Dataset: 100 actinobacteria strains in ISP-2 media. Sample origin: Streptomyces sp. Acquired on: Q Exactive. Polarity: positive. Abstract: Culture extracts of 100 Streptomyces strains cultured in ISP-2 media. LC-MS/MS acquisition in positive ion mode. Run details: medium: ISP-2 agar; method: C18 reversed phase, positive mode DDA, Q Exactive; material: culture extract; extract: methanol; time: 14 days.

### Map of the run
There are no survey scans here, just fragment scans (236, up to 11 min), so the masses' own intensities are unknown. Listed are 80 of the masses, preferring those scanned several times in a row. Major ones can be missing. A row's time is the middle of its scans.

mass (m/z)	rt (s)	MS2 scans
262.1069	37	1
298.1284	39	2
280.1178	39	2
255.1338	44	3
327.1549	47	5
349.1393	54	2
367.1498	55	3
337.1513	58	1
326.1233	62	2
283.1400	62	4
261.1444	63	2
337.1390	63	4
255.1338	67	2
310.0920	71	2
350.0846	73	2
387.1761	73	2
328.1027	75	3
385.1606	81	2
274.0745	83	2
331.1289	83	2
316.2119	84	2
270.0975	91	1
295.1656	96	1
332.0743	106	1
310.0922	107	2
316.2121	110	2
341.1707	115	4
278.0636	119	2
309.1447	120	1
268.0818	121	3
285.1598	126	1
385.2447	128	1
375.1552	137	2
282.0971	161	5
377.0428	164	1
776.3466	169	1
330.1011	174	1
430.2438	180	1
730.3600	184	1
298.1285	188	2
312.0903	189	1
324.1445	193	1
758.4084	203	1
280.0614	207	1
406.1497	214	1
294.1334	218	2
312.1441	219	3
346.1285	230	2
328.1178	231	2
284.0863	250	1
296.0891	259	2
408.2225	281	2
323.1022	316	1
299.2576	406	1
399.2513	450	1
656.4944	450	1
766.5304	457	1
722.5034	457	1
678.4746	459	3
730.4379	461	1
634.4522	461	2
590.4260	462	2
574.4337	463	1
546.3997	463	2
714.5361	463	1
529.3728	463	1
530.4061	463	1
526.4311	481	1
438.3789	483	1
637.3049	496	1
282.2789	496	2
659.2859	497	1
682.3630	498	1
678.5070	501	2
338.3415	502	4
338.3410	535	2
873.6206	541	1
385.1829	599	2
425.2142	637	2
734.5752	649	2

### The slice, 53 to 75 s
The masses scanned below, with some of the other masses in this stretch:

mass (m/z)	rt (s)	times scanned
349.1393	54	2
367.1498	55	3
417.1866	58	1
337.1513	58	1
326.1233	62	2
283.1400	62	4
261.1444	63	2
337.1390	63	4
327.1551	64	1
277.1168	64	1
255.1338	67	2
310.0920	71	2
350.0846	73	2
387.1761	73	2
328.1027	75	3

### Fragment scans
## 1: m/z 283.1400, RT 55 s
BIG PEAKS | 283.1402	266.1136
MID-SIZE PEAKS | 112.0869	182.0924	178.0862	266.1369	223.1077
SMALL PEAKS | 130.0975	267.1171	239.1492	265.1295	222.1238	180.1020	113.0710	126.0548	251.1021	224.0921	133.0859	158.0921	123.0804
Ion C12H19N4O4+, likely [M+H]+ of C12H18N4O4; structure open. (p = 0.92).
Assigned peaks:
  112.0869 C5H10N3+
  113.0710 C5H9N2O+
  126.0548 C6H8NO2+
  130.0975 C5H12N3O+
  178.0862 C10H12NO2+
  180.1020 C10H14NO2+
  182.0924 C8H12N3O2+
  222.1238 C11H16N3O2+
  223.1077 C11H15N2O3+
  239.1492 C11H19N4O2+
  265.1295 C12H17N4O3+
  266.1136 C12H16N3O4+
  266.1369 C12H18N4O3+•
  283.1402 C12H19N4O4+ precursor

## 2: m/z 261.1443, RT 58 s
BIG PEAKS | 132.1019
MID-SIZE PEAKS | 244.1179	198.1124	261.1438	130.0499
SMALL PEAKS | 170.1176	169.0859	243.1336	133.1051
Tentatively gamma-Glutamylleucine, CC(C)CC(NC(=O)CCC(N)C(=O)O)C(=O)O or a related isomer (C11H20N2O5, [M+H]+). (p = 0.67).
Assigned peaks:
  130.0499 C5H8NO3+
  132.1019 C6H14NO2+
  198.1124 C10H16NO3+
  244.1179 C11H18NO5+
  261.1438 C11H21N2O5+ precursor

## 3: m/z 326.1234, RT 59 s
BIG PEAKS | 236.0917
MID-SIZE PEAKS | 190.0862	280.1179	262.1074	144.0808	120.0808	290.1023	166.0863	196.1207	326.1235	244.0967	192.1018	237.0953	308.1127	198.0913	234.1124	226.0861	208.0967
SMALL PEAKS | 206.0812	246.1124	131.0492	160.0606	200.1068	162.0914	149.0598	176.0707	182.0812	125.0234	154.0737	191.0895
Ion C15H20NO7+, likely [M+H]+ of C15H19NO7; structure open. (p = 0.99).
Assigned peaks:
  120.0808 C8H10N+
  144.0808 C10H10N+
  166.0863 C9H12NO2+
  190.0862 C11H12NO2+
  192.1018 C11H14NO2+
  198.0913 C13H12NO+
  206.0812 C11H12NO3+
  208.0967 C11H14NO3+
  226.0861 C14H12NO2+
  234.1124 C13H16NO3+
  236.0917 C12H14NO4+
  244.0967 C14H14NO3+
  262.1074 C14H16NO4+
  280.1179 C14H18NO5+
  290.1023 C15H16NO5+
  308.1127 C15H18NO6+
  326.1235 C15H20NO7+ precursor

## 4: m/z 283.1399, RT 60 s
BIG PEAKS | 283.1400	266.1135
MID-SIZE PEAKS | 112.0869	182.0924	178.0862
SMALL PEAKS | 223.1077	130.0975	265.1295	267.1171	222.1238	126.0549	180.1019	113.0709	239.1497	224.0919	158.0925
Ion C12H19N4O4+, likely [M+H]+ of C12H18N4O4; structure open. (p = 0.92).
Assigned peaks:
  112.0869 C5H10N3+
  126.0549 C6H8NO2+
  130.0975 C5H12N3O+
  178.0862 C10H12NO2+
  180.1019 C10H14NO2+
  182.0924 C8H12N3O2+
  222.1238 C11H16N3O2+
  223.1077 C11H15N2O3+
  265.1295 C12H17N4O3+
  266.1135 C12H16N3O4+
  283.1400 C12H19N4O4+ precursor

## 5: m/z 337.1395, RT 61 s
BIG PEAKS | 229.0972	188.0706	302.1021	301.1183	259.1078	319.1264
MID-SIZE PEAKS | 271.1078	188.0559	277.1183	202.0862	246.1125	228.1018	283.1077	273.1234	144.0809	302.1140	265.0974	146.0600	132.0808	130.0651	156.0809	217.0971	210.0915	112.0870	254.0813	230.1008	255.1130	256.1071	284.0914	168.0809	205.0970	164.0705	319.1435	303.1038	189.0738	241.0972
Ion C16H21N2O6+, likely [M+H]+ of C16H20N2O6; structure open. (p = 0.95).
Candidates for C16H20N2O6 [M+H]+, with the chance of each:
  NC(Cc1cn(C2OCC(O)C(O)C2O)c2ccccc12)C(=O)O, p=0.08
  NC(Cc1c(C2OCC(O)C(O)C2O)[nH]c2ccccc12)C(=O)O, p=0.08
  NC(Cc1cn(C2OC(CO)C(O)C2O)c2ccccc12)C(=O)O (in silico), p=0.05
  O=C(O)C1Cc2c([nH]c3ccccc23)C(C(O)C(O)C(O)CO)N1, p=0.05
  something else, p=0.74
Assigned peaks:
  130.0651 C9H8N+
  132.0808 C9H10N+
  144.0809 C10H10N+
  146.0600 C9H8NO+
  156.0809 C11H10N+
  164.0705 C9H10NO2+
  168.0809 C12H10N+
  188.0559 C7H10NO5+
  188.0706 C11H10NO2+
  202.0862 C12H12NO2+
  205.0970 C11H13N2O2+
  210.0915 C14H12NO+
  217.0971 C12H13N2O2+
  228.1018 C14H14NO2+
  229.0972 C13H13N2O2+
  241.0972 C14H13N2O2+
  246.1125 C14H16NO3+
  254.0813 C15H12NO3+
  255.1130 C15H15N2O2+
  259.1078 C14H15N2O3+
  265.0974 C16H13N2O2+
  271.1078 C15H15N2O3+
  273.1234 C15H17N2O3+
  277.1183 C14H17N2O4+
  283.1077 C16H15N2O3+
  284.0914 C16H14NO4+
  301.1183 C16H17N2O4+
  302.1021 C16H16NO5+

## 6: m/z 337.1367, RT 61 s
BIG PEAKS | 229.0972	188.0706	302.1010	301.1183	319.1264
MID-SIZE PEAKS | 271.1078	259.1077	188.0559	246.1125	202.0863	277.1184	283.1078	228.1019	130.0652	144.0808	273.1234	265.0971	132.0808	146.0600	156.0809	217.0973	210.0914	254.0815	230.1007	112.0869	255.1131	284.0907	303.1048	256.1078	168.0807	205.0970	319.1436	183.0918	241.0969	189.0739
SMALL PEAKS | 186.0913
Precursor loses H2O to 319.1264, H2O + NH3 to 302.1010. Low-mass fragments fit 156.0809 C11H10N+, 144.0808 C10H10N+, 132.0808 C9H10N+, 130.0652 C9H8N+. Possible markers: 130.0652 (indole methylene). Tentative formulas, best first: C14H22N2NaO6+, score 0.11.

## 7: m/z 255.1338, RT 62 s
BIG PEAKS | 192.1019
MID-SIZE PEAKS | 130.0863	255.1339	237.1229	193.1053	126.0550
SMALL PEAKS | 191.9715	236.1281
Ion C12H19N2O4+, likely [M+H]+ of C12H18N2O4; structure open. (p = 0.94).
Candidates for C12H18N2O4 [M+H]+, with the chance of each:
  Furosine, NC(CCCCNCC(=O)c1ccco1)C(=O)O, p=0.25
  Pyridosine, Cc1cc(=O)c(O)cn1CCCCC(N)C(=O)O, p=0.07
  something else, p=0.68
Assigned peaks:
  126.0550 C6H8NO2+
  130.0863 C6H12NO2+
  192.1019 C11H14NO2+
  237.1229 C12H17N2O3+
  255.1339 C12H19N2O4+ precursor

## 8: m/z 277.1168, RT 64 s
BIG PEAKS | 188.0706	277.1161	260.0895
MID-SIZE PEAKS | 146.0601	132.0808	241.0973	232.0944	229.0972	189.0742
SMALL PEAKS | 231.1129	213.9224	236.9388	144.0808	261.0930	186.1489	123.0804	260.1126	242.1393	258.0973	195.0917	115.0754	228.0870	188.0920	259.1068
Comes out with scan 7, and the two masses fit one molecule, C12H18N2O4, as [M+H]+ there and [M+Na]+ here. So this ion is probably C12H18N2NaO4+.
Assigned peaks:
  132.0808 C9H10N+
  146.0601 C9H8NO+
  188.0706 C11H10NO2+
  232.0944 C11H15NNaO3+
  260.0895 C12H15NNaO4+
  277.1161 C12H18N2NaO4+ precursor

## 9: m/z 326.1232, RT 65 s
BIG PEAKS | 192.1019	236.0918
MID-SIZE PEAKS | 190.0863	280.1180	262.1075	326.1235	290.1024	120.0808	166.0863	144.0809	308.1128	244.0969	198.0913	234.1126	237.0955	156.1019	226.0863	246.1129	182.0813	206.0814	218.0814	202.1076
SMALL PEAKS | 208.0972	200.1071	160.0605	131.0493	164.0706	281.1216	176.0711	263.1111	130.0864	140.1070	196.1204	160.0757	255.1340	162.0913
Ion C15H20NO7+, likely [M+H]+ of C15H19NO7; structure open. (p = 0.99).
Assigned peaks:
  120.0808 C8H10N+
  144.0809 C10H10N+
  156.1019 C8H14NO2+
  160.0605 C6H10NO4+
  166.0863 C9H12NO2+
  182.0813 C9H12NO3+
  190.0863 C11H12NO2+
  192.1019 C11H14NO2+
  198.0913 C13H12NO+
  200.1071 C13H14NO+
  202.1076 C9H16NO4+
  206.0814 C11H12NO3+
  208.0972 C11H14NO3+
  218.0814 C12H12NO3+
  226.0863 C14H12NO2+
  234.1126 C13H16NO3+
  236.0918 C12H14NO4+
  244.0969 C14H14NO3+
  246.1129 C14H16NO3+
  262.1075 C14H16NO4+
  280.1180 C14H18NO5+
  290.1024 C15H16NO5+
  308.1128 C15H18NO6+
  326.1235 C15H20NO7+ precursor

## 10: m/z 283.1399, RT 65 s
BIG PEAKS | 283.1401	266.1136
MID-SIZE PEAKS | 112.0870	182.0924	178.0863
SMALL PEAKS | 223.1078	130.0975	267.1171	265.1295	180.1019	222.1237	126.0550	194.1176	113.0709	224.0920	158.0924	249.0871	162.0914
Ion C12H19N4O4+, likely [M+H]+ of C12H18N4O4; structure open. (p = 0.92).
Assigned peaks:
  112.0870 C5H10N3+
  126.0550 C6H8NO2+
  130.0975 C5H12N3O+
  178.0863 C10H12NO2+
  180.1019 C10H14NO2+
  182.0924 C8H12N3O2+
  194.1176 C11H16NO2+
  222.1237 C11H16N3O2+
  223.1078 C11H15N2O3+
  265.1295 C12H17N4O3+
  266.1136 C12H16N3O4+
  283.1401 C12H19N4O4+ precursor

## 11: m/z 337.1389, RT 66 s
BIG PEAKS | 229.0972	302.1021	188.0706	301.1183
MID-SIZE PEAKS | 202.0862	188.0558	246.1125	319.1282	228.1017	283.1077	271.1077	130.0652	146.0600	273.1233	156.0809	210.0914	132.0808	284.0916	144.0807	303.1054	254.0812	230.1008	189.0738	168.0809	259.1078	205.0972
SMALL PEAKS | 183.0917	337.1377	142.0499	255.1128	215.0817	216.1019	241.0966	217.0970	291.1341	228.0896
Ion C16H21N2O6+, likely [M+H]+ of C16H20N2O6; structure open. (p = 0.97).
Candidates for C16H20N2O6 [M+H]+, with the chance of each:
  NC(Cc1cn(C2OCC(O)C(O)C2O)c2ccccc12)C(=O)O, p=0.08
  NC(Cc1c(C2OCC(O)C(O)C2O)[nH]c2ccccc12)C(=O)O, p=0.08
  NC(Cc1cn(C2OC(CO)C(O)C2O)c2ccccc12)C(=O)O (in silico), p=0.05
  O=C(O)C1Cc2c([nH]c3ccccc23)C(C(O)C(O)C(O)CO)N1, p=0.05
  something else, p=0.74
Assigned peaks:
  130.0652 C9H8N+
  132.0808 C9H10N+
  142.0499 C6H8NO3+
  144.0807 C10H10N+
  146.0600 C9H8NO+
  156.0809 C11H10N+
  168.0809 C12H10N+
  183.0917 C12H11N2+
  188.0558 C7H10NO5+
  188.0706 C11H10NO2+
  202.0862 C12H12NO2+
  205.0972 C11H13N2O2+
  210.0914 C14H12NO+
  228.1017 C14H14NO2+
  229.0972 C13H13N2O2+
  246.1125 C14H16NO3+
  254.0812 C15H12NO3+
  255.1128 C15H15N2O2+
  259.1078 C14H15N2O3+
  271.1077 C15H15N2O3+
  273.1233 C15H17N2O3+
  283.1077 C16H15N2O3+
  284.0916 C16H14NO4+
  301.1183 C16H17N2O4+
  302.1021 C16H16NO5+
  319.1282 C16H19N2O5+
  337.1377 C16H21N2O6+ precursor

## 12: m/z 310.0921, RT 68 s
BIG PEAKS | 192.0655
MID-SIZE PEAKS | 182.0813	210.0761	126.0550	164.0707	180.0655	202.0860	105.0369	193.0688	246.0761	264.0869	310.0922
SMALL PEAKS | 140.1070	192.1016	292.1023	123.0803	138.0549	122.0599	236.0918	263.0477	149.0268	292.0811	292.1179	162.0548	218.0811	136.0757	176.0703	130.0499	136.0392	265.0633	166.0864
Ion formula C14H16NO7+; adduct and structure open. (p = 0.99).
Assigned peaks:
  126.0550 C6H8NO2+
  164.0707 C9H10NO2+
  180.0655 C9H10NO3+
  182.0813 C9H12NO3+
  192.0655 C10H10NO3+
  202.0860 C12H12NO2+
  210.0761 C10H12NO4+
  246.0761 C13H12NO4+
  264.0869 C13H14NO5+
  310.0922 C14H16NO7+ precursor

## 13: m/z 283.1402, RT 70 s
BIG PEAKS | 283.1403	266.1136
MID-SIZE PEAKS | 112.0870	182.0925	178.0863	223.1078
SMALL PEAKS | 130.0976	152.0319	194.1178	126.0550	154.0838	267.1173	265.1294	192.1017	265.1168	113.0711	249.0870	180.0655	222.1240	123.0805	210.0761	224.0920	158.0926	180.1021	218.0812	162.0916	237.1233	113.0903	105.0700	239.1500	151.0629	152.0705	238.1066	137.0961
Ion C12H19N4O4+, likely [M+H]+ of C12H18N4O4; structure open. (p = 0.91). Class: Carboxylic acids and derivatives.
Assigned peaks:
  112.0870 C5H10N3+
  113.0711 C5H9N2O+
  123.0805 C8H11O+
  126.0550 C6H8NO2+
  130.0976 C5H12N3O+
  178.0863 C10H12NO2+
  180.0655 C9H10NO3+
  182.0925 C8H12N3O2+
  192.1017 C11H14NO2+
  194.1178 C11H16NO2+
  222.1240 C11H16N3O2+
  223.1078 C11H15N2O3+
  265.1294 C12H17N4O3+
  266.1136 C12H16N3O4+
  283.1403 C12H19N4O4+ precursor

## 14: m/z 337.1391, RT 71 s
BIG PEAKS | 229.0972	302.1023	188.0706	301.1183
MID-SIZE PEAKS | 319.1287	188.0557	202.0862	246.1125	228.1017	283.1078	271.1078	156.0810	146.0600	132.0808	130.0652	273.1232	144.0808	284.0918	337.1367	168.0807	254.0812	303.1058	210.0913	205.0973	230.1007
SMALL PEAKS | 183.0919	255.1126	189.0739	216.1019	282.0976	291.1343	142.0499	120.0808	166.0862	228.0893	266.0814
Ion C16H21N2O6+, likely [M+H]+ of C16H20N2O6; structure open. (p = 0.97).
Candidates for C16H20N2O6 [M+H]+, with the chance of each:
  NC(Cc1cn(C2OCC(O)C(O)C2O)c2ccccc12)C(=O)O, p=0.08
  NC(Cc1c(C2OCC(O)C(O)C2O)[nH]c2ccccc12)C(=O)O, p=0.08
  NC(Cc1cn(C2OC(CO)C(O)C2O)c2ccccc12)C(=O)O (in silico), p=0.05
  O=C(O)C1Cc2c([nH]c3ccccc23)C(C(O)C(O)C(O)CO)N1, p=0.05
  something else, p=0.74
Assigned peaks:
  130.0652 C9H8N+
  132.0808 C9H10N+
  144.0808 C10H10N+
  146.0600 C9H8NO+
  156.0810 C11H10N+
  168.0807 C12H10N+
  183.0919 C12H11N2+
  188.0557 C7H10NO5+
  188.0706 C11H10NO2+
  202.0862 C12H12NO2+
  205.0973 C11H13N2O2+
  210.0913 C14H12NO+
  228.1017 C14H14NO2+
  229.0972 C13H13N2O2+
  246.1125 C14H16NO3+
  254.0812 C15H12NO3+
  255.1126 C15H15N2O2+
  271.1078 C15H15N2O3+
  273.1232 C15H17N2O3+
  283.1078 C16H15N2O3+
  284.0918 C16H14NO4+
  301.1183 C16H17N2O4+
  302.1023 C16H16NO5+
  319.1287 C16H19N2O5+
  337.1367 C16H21N2O6+ precursor

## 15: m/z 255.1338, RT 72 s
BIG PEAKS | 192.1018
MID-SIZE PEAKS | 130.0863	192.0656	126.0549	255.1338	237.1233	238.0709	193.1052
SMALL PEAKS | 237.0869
Ion C12H19N2O4+, likely [M+H]+ of C12H18N2O4; structure open. (p = 0.94).
Candidates for C12H18N2O4 [M+H]+, with the chance of each:
  Furosine, NC(CCCCNCC(=O)c1ccco1)C(=O)O, p=0.25
  Pyridosine, Cc1cc(=O)c(O)cn1CCCCC(N)C(=O)O, p=0.07
  something else, p=0.68
Assigned peaks:
  126.0549 C6H8NO2+
  130.0863 C6H12NO2+
  192.0656 C10H10NO3+
  192.1018 C11H14NO2+
  237.1233 C12H17N2O3+
  255.1338 C12H19N2O4+ precursor

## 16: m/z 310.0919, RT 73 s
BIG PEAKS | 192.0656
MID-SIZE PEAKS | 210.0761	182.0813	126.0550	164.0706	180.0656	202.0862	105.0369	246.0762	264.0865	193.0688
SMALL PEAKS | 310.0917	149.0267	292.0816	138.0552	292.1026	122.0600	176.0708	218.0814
Ion formula C14H16NO7+; adduct and structure open. (p = 0.99).
Assigned peaks:
  126.0550 C6H8NO2+
  164.0706 C9H10NO2+
  180.0656 C9H10NO3+
  182.0813 C9H12NO3+
  192.0656 C10H10NO3+
  202.0862 C12H12NO2+
  210.0761 C10H12NO4+
  246.0762 C13H12NO4+
  264.0865 C13H14NO5+
  310.0917 C14H16NO7+ precursor

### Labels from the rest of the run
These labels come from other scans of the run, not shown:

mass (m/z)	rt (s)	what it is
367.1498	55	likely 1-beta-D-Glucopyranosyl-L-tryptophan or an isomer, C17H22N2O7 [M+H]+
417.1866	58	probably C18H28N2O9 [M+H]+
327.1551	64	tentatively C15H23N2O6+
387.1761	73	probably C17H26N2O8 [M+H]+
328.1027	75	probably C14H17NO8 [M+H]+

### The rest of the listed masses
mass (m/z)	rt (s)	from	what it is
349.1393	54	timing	probably [M+H-H2O]+ of the molecule that gives 367.1498 (likely 1-beta-D-Glucopyranosyl-L-tryptophan or an isomer)
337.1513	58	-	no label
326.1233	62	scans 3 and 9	probably C15H19NO7 [M+H]+
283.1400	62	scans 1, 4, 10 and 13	probably C12H18N4O4 [M+H]+
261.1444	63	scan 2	tentatively gamma-Glutamylleucine or an isomer, C11H20N2O5 [M+H]+
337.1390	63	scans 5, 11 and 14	probably C16H20N2O6 [M+H]+
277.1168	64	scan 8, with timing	probably [M+Na]+ of the molecule that gives 255.1338 (C12H18N2O4)
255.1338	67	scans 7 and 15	probably C12H18N2O4 [M+H]+
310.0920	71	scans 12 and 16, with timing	probably [M+H-H2O]+ of the molecule that gives 328.1027 (C14H17NO8)
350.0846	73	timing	probably [M+Na]+ of the molecule that gives 328.1027 (C14H17NO8)

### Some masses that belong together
- At 55 s, 2 masses probably come from one molecule, likely 1-beta-D-Glucopyranosyl-L-tryptophan or an isomer (C17H22N2O7): 367.1498 [M+H]+ and 349.1393 [M+H-H2O]+.
- At 67 s, 2 masses probably come from one molecule, C12H18N2O4: 255.1338 [M+H]+ and 277.1168 [M+Na]+.
- At 75 s, 3 masses probably come from one molecule, C14H17NO8: 328.1027 [M+H]+, 350.0846 [M+Na]+ and 310.0920 [M+H-H2O]+.